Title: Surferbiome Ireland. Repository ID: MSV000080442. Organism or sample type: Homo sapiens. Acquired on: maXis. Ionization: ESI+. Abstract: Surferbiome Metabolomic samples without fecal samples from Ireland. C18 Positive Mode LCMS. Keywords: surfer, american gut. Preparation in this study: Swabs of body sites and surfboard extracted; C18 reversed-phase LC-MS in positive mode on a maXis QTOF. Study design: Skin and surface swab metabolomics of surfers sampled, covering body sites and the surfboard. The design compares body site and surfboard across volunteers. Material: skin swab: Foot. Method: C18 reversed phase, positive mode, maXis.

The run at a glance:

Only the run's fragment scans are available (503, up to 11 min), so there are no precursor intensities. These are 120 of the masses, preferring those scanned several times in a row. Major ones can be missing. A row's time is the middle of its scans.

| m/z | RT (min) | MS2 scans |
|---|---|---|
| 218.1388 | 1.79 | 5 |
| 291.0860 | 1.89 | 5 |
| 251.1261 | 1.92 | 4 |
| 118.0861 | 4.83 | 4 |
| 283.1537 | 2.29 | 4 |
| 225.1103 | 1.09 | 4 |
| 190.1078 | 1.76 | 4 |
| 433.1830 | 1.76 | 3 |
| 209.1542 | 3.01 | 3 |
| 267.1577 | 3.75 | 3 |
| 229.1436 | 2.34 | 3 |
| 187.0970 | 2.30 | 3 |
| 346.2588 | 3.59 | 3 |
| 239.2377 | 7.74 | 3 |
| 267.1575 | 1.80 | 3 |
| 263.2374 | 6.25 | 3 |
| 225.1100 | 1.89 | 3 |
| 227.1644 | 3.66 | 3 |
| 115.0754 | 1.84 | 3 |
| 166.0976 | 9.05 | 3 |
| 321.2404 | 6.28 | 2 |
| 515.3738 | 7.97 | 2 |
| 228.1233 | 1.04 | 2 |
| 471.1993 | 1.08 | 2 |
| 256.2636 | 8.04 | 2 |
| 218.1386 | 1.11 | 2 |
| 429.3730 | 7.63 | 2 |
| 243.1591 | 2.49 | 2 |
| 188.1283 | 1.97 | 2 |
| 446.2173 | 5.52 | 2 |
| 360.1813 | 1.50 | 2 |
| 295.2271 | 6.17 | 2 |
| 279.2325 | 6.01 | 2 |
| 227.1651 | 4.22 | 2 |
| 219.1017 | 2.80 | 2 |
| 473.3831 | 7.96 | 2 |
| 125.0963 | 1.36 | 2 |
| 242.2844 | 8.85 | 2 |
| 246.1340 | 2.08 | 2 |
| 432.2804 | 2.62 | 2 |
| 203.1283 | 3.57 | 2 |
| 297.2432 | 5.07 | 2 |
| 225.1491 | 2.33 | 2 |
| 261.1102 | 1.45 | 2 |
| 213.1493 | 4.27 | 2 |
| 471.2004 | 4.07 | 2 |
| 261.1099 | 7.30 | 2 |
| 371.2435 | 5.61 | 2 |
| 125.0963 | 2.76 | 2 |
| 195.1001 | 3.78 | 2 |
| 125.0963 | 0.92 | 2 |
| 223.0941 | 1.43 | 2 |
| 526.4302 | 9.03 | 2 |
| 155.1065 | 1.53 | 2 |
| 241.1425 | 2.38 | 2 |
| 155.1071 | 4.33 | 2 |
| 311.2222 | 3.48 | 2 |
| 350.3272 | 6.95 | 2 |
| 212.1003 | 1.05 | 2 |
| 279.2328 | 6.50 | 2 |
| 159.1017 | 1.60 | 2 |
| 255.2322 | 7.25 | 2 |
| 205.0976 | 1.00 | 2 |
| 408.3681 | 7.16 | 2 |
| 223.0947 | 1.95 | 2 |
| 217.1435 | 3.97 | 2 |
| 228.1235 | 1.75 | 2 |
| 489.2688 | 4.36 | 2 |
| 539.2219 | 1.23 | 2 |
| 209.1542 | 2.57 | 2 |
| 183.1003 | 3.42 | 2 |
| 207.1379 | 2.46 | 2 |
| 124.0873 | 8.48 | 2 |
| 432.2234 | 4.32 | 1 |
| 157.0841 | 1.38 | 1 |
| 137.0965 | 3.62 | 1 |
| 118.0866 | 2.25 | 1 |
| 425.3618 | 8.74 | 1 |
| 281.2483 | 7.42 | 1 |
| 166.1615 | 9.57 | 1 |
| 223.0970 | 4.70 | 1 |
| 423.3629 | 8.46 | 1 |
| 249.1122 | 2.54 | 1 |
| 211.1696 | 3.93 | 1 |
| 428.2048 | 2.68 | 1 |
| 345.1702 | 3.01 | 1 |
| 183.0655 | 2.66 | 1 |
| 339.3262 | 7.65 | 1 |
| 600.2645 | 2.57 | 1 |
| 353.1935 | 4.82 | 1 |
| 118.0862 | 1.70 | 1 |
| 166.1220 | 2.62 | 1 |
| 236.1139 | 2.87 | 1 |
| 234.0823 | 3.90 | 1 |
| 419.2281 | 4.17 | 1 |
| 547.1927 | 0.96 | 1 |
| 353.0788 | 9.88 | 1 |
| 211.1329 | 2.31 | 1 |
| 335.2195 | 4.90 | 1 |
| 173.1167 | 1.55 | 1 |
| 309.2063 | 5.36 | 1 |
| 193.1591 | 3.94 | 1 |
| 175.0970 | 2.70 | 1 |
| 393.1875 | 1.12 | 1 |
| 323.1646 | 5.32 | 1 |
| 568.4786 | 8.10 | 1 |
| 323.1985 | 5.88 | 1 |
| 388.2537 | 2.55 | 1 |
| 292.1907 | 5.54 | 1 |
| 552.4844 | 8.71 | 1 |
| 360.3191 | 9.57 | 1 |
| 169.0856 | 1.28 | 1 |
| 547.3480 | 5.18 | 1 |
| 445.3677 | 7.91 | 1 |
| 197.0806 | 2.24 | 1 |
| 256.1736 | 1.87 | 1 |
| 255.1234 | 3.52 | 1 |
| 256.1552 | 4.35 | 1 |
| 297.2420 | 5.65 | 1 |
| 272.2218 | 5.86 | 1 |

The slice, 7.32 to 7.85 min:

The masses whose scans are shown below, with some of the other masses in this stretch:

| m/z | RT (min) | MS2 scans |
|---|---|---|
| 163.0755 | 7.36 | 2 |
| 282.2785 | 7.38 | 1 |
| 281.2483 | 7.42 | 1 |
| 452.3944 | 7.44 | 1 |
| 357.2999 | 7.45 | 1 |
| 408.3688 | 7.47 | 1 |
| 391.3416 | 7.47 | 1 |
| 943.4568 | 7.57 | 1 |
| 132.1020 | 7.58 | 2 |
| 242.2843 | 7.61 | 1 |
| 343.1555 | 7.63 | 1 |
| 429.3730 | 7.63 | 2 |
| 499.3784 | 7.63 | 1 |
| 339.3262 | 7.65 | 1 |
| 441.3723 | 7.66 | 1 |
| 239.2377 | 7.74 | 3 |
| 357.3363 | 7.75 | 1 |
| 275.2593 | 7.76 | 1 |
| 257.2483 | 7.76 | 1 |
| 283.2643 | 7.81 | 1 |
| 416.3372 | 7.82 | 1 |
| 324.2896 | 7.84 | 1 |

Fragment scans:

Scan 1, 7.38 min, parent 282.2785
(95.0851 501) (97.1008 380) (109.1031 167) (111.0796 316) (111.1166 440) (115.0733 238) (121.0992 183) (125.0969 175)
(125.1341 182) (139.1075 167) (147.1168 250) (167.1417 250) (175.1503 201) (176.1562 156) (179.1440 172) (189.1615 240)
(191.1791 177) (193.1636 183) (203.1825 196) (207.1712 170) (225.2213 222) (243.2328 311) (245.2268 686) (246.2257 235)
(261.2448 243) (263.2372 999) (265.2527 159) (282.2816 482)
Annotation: Ion formula probably C18H36NO+. A better scan would help confirm this. Some main peaks are unassigned, so the spectrum may be mixed.

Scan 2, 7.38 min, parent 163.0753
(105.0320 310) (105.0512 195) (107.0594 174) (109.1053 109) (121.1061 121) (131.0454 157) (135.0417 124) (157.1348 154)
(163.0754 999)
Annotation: Ion formula probably C10H11O2+.

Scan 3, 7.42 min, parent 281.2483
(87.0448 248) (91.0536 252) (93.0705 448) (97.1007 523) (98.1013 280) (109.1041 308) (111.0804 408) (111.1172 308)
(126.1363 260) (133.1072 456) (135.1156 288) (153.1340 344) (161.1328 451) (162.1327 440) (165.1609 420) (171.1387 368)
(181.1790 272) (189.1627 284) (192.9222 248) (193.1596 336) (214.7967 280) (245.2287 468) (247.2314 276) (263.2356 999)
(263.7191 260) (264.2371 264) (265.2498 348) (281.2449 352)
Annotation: Composition C18H33O2+; not identified further. Some main peaks are unassigned, so the spectrum may be mixed.

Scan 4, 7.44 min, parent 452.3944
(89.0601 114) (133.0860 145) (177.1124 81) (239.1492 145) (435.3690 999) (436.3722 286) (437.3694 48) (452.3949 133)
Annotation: [M+NH4]+ of C24H50O6; a weak lead is CCCCCCCCCCCCCCOCCOCCOCCOCCOCCO or something close to it. Estimated probability 0.64. Likely class: Organooxygen compounds.
Peaks:
m/z 452.3949 C24H54NO6+ precursor
m/z 435.3690 C24H51O6+ (NH3 lost)
m/z 239.1492 C10H23O6+

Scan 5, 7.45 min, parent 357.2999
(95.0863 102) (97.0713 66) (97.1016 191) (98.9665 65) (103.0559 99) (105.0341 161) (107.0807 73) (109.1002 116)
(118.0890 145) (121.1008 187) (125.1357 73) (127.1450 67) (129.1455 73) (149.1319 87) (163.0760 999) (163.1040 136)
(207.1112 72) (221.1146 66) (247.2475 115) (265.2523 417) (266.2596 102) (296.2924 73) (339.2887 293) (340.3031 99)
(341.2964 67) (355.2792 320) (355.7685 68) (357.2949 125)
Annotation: Composition C21H41O4+; not identified further.

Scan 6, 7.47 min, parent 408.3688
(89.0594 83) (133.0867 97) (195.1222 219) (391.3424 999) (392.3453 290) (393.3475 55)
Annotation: Ion formula probably C22H50NO5+. A better scan would help confirm this. Estimated probability 0.72.
Ranked candidates for C22H46O5 [M+NH4]+:
2-[2-[2-(2-tetradecoxyethoxy)ethoxy]ethoxy]ethanol, CCCCCCCCCCCCCCOCCOCCOCCOCCO (27%)
none of these (73%)
Peaks:
m/z 391.3424 C22H47O5+ (NH3 lost)
m/z 195.1222 C8H19O5+

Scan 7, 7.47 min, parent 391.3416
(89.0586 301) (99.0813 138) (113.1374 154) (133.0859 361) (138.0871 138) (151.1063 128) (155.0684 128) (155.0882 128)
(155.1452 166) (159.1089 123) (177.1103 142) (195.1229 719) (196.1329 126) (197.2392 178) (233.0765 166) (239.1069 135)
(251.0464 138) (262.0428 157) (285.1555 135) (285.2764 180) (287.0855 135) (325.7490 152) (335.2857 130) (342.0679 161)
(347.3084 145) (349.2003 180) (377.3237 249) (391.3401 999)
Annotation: Low-mass fragments fit 99.0813 C6H11O+. No confident formula. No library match.

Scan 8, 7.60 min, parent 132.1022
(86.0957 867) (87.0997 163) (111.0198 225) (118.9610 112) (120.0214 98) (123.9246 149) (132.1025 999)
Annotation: C6H14NO2+; most likely C6H13NO2 as [M+H]+. No structure assigned. Estimated probability 0.93. Likely class: Carboxylic acids and derivatives. A better scan would help confirm this.
Ranked candidates for C6H13NO2 [M+H]+:
Leucine, CC(C)CC(N)C(=O)O (45%)
Isoleucine, CCC(C)C(N)C(=O)O (9%)
none of these (46%)
Peaks:
m/z 132.1025 C6H14NO2+ precursor
m/z 86.0957 C5H12N+ (CH2O2 lost)

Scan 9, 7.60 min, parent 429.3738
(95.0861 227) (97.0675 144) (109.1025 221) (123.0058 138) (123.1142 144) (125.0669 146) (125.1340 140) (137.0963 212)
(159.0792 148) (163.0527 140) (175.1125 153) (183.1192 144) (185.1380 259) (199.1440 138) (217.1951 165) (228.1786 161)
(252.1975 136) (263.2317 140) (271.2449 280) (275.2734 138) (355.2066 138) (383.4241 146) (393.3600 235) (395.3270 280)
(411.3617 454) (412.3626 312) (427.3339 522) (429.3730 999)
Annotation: Composition C29H49O2+; not identified further. Some main peaks are unassigned, so the spectrum may be mixed.

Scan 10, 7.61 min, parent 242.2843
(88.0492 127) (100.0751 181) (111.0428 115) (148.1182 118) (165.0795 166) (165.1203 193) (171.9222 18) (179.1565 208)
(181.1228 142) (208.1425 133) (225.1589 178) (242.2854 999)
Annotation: Ion formula probably C16H36N+. Some main peaks are unassigned, so the spectrum may be mixed.

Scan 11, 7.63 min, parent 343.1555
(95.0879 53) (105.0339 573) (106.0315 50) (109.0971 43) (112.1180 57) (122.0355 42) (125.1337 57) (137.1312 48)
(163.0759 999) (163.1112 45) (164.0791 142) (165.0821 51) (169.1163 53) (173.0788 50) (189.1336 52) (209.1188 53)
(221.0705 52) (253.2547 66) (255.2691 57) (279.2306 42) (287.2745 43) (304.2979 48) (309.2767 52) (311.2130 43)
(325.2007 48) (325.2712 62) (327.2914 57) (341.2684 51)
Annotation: [M+H]+ of C20H22O5; probably Di(propylene glycol) dibenzoate, CC(COCC(C)OC(=O)c1ccccc1)OC(=O)c1ccccc1 or a near isomer. Estimated probability 0.74.
Ranked candidates for C20H22O5 [M+H]+:
Di(propylene glycol) dibenzoate, CC(COCC(C)OC(=O)c1ccccc1)OC(=O)c1ccccc1 (43%)
2-(2-benzoyloxypropoxy)propyl benzoate, CC(COC(=O)c1ccccc1)OCC(C)OC(=O)c1ccccc1 (22%)
3-(3-benzoyloxypropoxy)propyl benzoate, O=C(OCCCOCCCOC(=O)c1ccccc1)c1ccccc1 (9%)
none of these (26%)
Peaks:
m/z 163.1112 C11H15O+
m/z 163.0759 C10H11O2+
m/z 105.0339 C7H5O+

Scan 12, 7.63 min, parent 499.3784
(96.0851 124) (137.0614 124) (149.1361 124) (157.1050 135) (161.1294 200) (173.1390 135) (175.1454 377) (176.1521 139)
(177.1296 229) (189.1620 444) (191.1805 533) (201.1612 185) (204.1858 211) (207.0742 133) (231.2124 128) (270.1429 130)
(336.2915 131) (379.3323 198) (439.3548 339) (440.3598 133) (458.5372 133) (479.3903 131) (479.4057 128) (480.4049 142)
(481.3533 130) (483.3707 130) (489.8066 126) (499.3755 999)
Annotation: Ion formula probably C32H51O4+. Some main peaks are unassigned, so the spectrum may be mixed.

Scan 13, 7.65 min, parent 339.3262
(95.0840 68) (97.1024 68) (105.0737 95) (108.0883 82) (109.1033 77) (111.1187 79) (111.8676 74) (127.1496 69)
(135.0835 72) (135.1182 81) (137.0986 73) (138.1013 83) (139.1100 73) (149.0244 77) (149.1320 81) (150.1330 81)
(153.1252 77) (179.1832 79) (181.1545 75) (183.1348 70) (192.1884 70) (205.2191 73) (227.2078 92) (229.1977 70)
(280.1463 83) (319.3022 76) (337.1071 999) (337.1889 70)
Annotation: Ion formula probably C22H43O2+. Some main peaks are unassigned, so the spectrum may be mixed.

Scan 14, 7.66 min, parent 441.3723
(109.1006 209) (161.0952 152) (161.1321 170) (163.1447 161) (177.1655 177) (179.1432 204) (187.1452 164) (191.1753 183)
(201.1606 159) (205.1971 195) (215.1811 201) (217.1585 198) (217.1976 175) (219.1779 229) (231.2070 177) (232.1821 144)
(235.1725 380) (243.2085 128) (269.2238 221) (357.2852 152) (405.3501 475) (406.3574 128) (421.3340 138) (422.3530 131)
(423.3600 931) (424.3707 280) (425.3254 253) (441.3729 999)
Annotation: Composition C30H49O2+; not identified further.

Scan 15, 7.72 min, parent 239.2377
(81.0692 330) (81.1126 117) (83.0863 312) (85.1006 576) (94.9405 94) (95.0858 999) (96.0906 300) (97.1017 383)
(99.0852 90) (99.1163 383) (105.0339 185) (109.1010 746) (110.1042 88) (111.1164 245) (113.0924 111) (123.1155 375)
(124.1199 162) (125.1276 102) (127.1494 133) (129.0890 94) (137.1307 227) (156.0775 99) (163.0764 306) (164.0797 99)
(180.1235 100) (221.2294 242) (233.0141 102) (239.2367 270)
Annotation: Composition C16H31O+; not identified further. Estimated probability 1.00. Likely class: Fatty Acyls.
Peaks:
m/z 239.2367 C16H31O+ precursor
m/z 111.1164 C8H15+
m/z 109.1010 C8H13+
m/z 99.1163 C7H15+
m/z 97.1017 C7H13+
m/z 95.0858 C7H11+
m/z 85.1006 C6H13+
m/z 83.0863 C6H11+
m/z 81.0692 C6H9+

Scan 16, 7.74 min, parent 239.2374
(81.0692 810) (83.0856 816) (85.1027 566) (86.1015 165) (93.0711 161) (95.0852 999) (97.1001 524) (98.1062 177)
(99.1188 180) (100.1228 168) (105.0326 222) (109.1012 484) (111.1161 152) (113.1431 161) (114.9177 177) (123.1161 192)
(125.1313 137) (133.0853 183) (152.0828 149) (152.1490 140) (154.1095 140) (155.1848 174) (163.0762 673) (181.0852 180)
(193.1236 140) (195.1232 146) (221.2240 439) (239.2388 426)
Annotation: Composition C16H31O+; not identified further.

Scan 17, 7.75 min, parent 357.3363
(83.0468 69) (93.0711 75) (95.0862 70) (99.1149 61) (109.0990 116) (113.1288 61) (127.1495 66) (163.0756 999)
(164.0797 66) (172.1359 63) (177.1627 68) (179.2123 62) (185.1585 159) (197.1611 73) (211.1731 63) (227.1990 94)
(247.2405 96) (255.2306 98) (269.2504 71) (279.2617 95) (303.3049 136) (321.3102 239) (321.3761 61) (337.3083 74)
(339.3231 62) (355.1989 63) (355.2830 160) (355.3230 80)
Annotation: Ion formula probably C22H45O3+.

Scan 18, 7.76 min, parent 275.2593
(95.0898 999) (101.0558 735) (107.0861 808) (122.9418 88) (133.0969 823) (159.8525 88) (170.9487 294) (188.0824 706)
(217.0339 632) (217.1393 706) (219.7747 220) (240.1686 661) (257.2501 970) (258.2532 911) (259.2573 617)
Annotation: Ion formula probably C16H35O3+. A better scan would help confirm this. Some main peaks are unassigned, so the spectrum may be mixed.

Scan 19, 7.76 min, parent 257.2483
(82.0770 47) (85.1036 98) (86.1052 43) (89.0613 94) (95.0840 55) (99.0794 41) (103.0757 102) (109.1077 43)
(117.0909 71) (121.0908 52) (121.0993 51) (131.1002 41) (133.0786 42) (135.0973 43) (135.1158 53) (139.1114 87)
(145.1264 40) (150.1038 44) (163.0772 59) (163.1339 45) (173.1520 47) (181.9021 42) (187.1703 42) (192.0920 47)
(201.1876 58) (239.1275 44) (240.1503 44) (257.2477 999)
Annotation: Ion formula probably C16H33O2+.

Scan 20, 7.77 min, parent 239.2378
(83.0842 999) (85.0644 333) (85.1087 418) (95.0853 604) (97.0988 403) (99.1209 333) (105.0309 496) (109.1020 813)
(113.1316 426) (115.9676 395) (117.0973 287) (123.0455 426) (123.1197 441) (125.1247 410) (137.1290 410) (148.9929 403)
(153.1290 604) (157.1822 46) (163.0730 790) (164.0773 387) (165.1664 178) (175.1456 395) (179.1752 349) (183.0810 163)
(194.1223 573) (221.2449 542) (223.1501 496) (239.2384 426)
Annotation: C16H31O+; most likely C16H30O as [M+H]+. No structure assigned. Some main peaks are unassigned, so the spectrum may be mixed.

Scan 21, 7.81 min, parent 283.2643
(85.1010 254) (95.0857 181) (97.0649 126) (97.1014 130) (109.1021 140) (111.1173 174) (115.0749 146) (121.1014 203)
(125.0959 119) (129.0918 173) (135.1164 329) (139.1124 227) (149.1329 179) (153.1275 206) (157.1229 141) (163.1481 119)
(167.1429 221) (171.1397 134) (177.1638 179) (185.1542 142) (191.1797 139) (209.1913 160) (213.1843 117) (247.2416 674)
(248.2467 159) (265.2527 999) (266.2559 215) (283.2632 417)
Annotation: Composition C18H35O2+; not identified further. Estimated probability 1.00.
Peaks:
m/z 283.2632 C18H35O2+ precursor
m/z 265.2527 C18H33O+ (H2O lost)
m/z 247.2416 C18H31+ (2 H2O lost)
m/z 213.1843 C13H25O2+ (C5H10 lost)
m/z 209.1913 C14H25O+ (C4H10O lost)
m/z 185.1542 C11H21O2+ (C7H14 lost)
m/z 167.1429 C11H19O+
m/z 157.1229 C9H17O2+
m/z 153.1275 C10H17O+
m/z 149.1329 C11H17+
m/z 139.1124 C9H15O+
m/z 135.1164 C10H15+
m/z 129.0918 C7H13O2+
m/z 125.0959 C8H13O+
m/z 121.1014 C9H13+
m/z 115.0749 C6H11O2+
m/z 111.1173 C8H15+
m/z 109.1021 C8H13+
m/z 97.1014 C7H13+
m/z 97.0649 C6H9O+
m/z 95.0857 C7H11+
m/z 85.1010 C6H13+

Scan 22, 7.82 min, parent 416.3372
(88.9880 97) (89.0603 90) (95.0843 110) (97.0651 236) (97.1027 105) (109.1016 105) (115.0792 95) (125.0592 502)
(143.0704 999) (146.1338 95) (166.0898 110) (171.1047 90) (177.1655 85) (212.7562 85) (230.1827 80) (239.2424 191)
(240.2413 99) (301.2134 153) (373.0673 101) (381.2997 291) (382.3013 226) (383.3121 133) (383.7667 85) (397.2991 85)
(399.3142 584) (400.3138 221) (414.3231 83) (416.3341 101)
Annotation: Ion formula probably C23H46NO5+. This ion alone may not settle the call. Estimated probability 0.72.
Peaks:
m/z 416.3341 C23H46NO5+ precursor
m/z 381.2997 C23H41O4+ (H2O + NH3 lost)
m/z 143.0704 C7H11O3+
m/z 125.0592 C7H9O2+
m/z 109.1016 C8H13+
m/z 97.0651 C6H9O+

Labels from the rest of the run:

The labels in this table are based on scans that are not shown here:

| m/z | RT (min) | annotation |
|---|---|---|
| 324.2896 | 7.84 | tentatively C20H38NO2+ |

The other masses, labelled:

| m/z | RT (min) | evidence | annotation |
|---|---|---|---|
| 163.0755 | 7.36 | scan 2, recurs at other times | tentatively C10H11O2+ (perhaps background, or a peak's tail) |
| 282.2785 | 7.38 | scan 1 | tentatively C18H36NO+ (the spectrum may be mixed) |
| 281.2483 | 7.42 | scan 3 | probably C18H33O2+ (the spectrum may be mixed) |
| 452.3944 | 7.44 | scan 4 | tentatively CCCCCCCCCCCCCCOCCOCCOCCOCCOCCO or an isomer, C24H50O6 [M+NH4]+, usually a lab contaminant |
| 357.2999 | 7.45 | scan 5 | probably C21H41O4+ |
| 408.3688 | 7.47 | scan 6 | tentatively C22H50NO5+ |
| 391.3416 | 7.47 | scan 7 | not assigned |
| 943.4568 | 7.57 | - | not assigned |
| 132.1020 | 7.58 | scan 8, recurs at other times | probably C6H13NO2 [M+H]+ (perhaps background, or a peak's tail) |
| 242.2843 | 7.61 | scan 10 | tentatively C16H36N+ (the spectrum may be mixed) |
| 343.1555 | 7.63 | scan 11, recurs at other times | likely Di(propylene glycol) dibenzoate or an isomer, C20H22O5 [M+H]+, usually a lab contaminant (perhaps background, or a peak's tail) |
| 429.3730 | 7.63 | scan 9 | probably C29H49O2+ (the spectrum may be mixed) |
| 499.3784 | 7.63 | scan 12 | tentatively C32H51O4+ (the spectrum may be mixed) |
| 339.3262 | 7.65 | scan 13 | tentatively C22H43O2+ (the spectrum may be mixed) |
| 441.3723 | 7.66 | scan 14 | probably C30H49O2+ |
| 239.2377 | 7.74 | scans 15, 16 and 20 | probably C16H30O [M+H]+ (the spectrum may be mixed) |
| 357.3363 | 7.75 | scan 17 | tentatively C22H45O3+ |
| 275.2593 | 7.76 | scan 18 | tentatively C16H35O3+ (the spectrum may be mixed) |
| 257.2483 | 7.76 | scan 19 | tentatively C16H33O2+ |
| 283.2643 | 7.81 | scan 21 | C18H35O2+ |
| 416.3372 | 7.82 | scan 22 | tentatively C23H46NO5+ |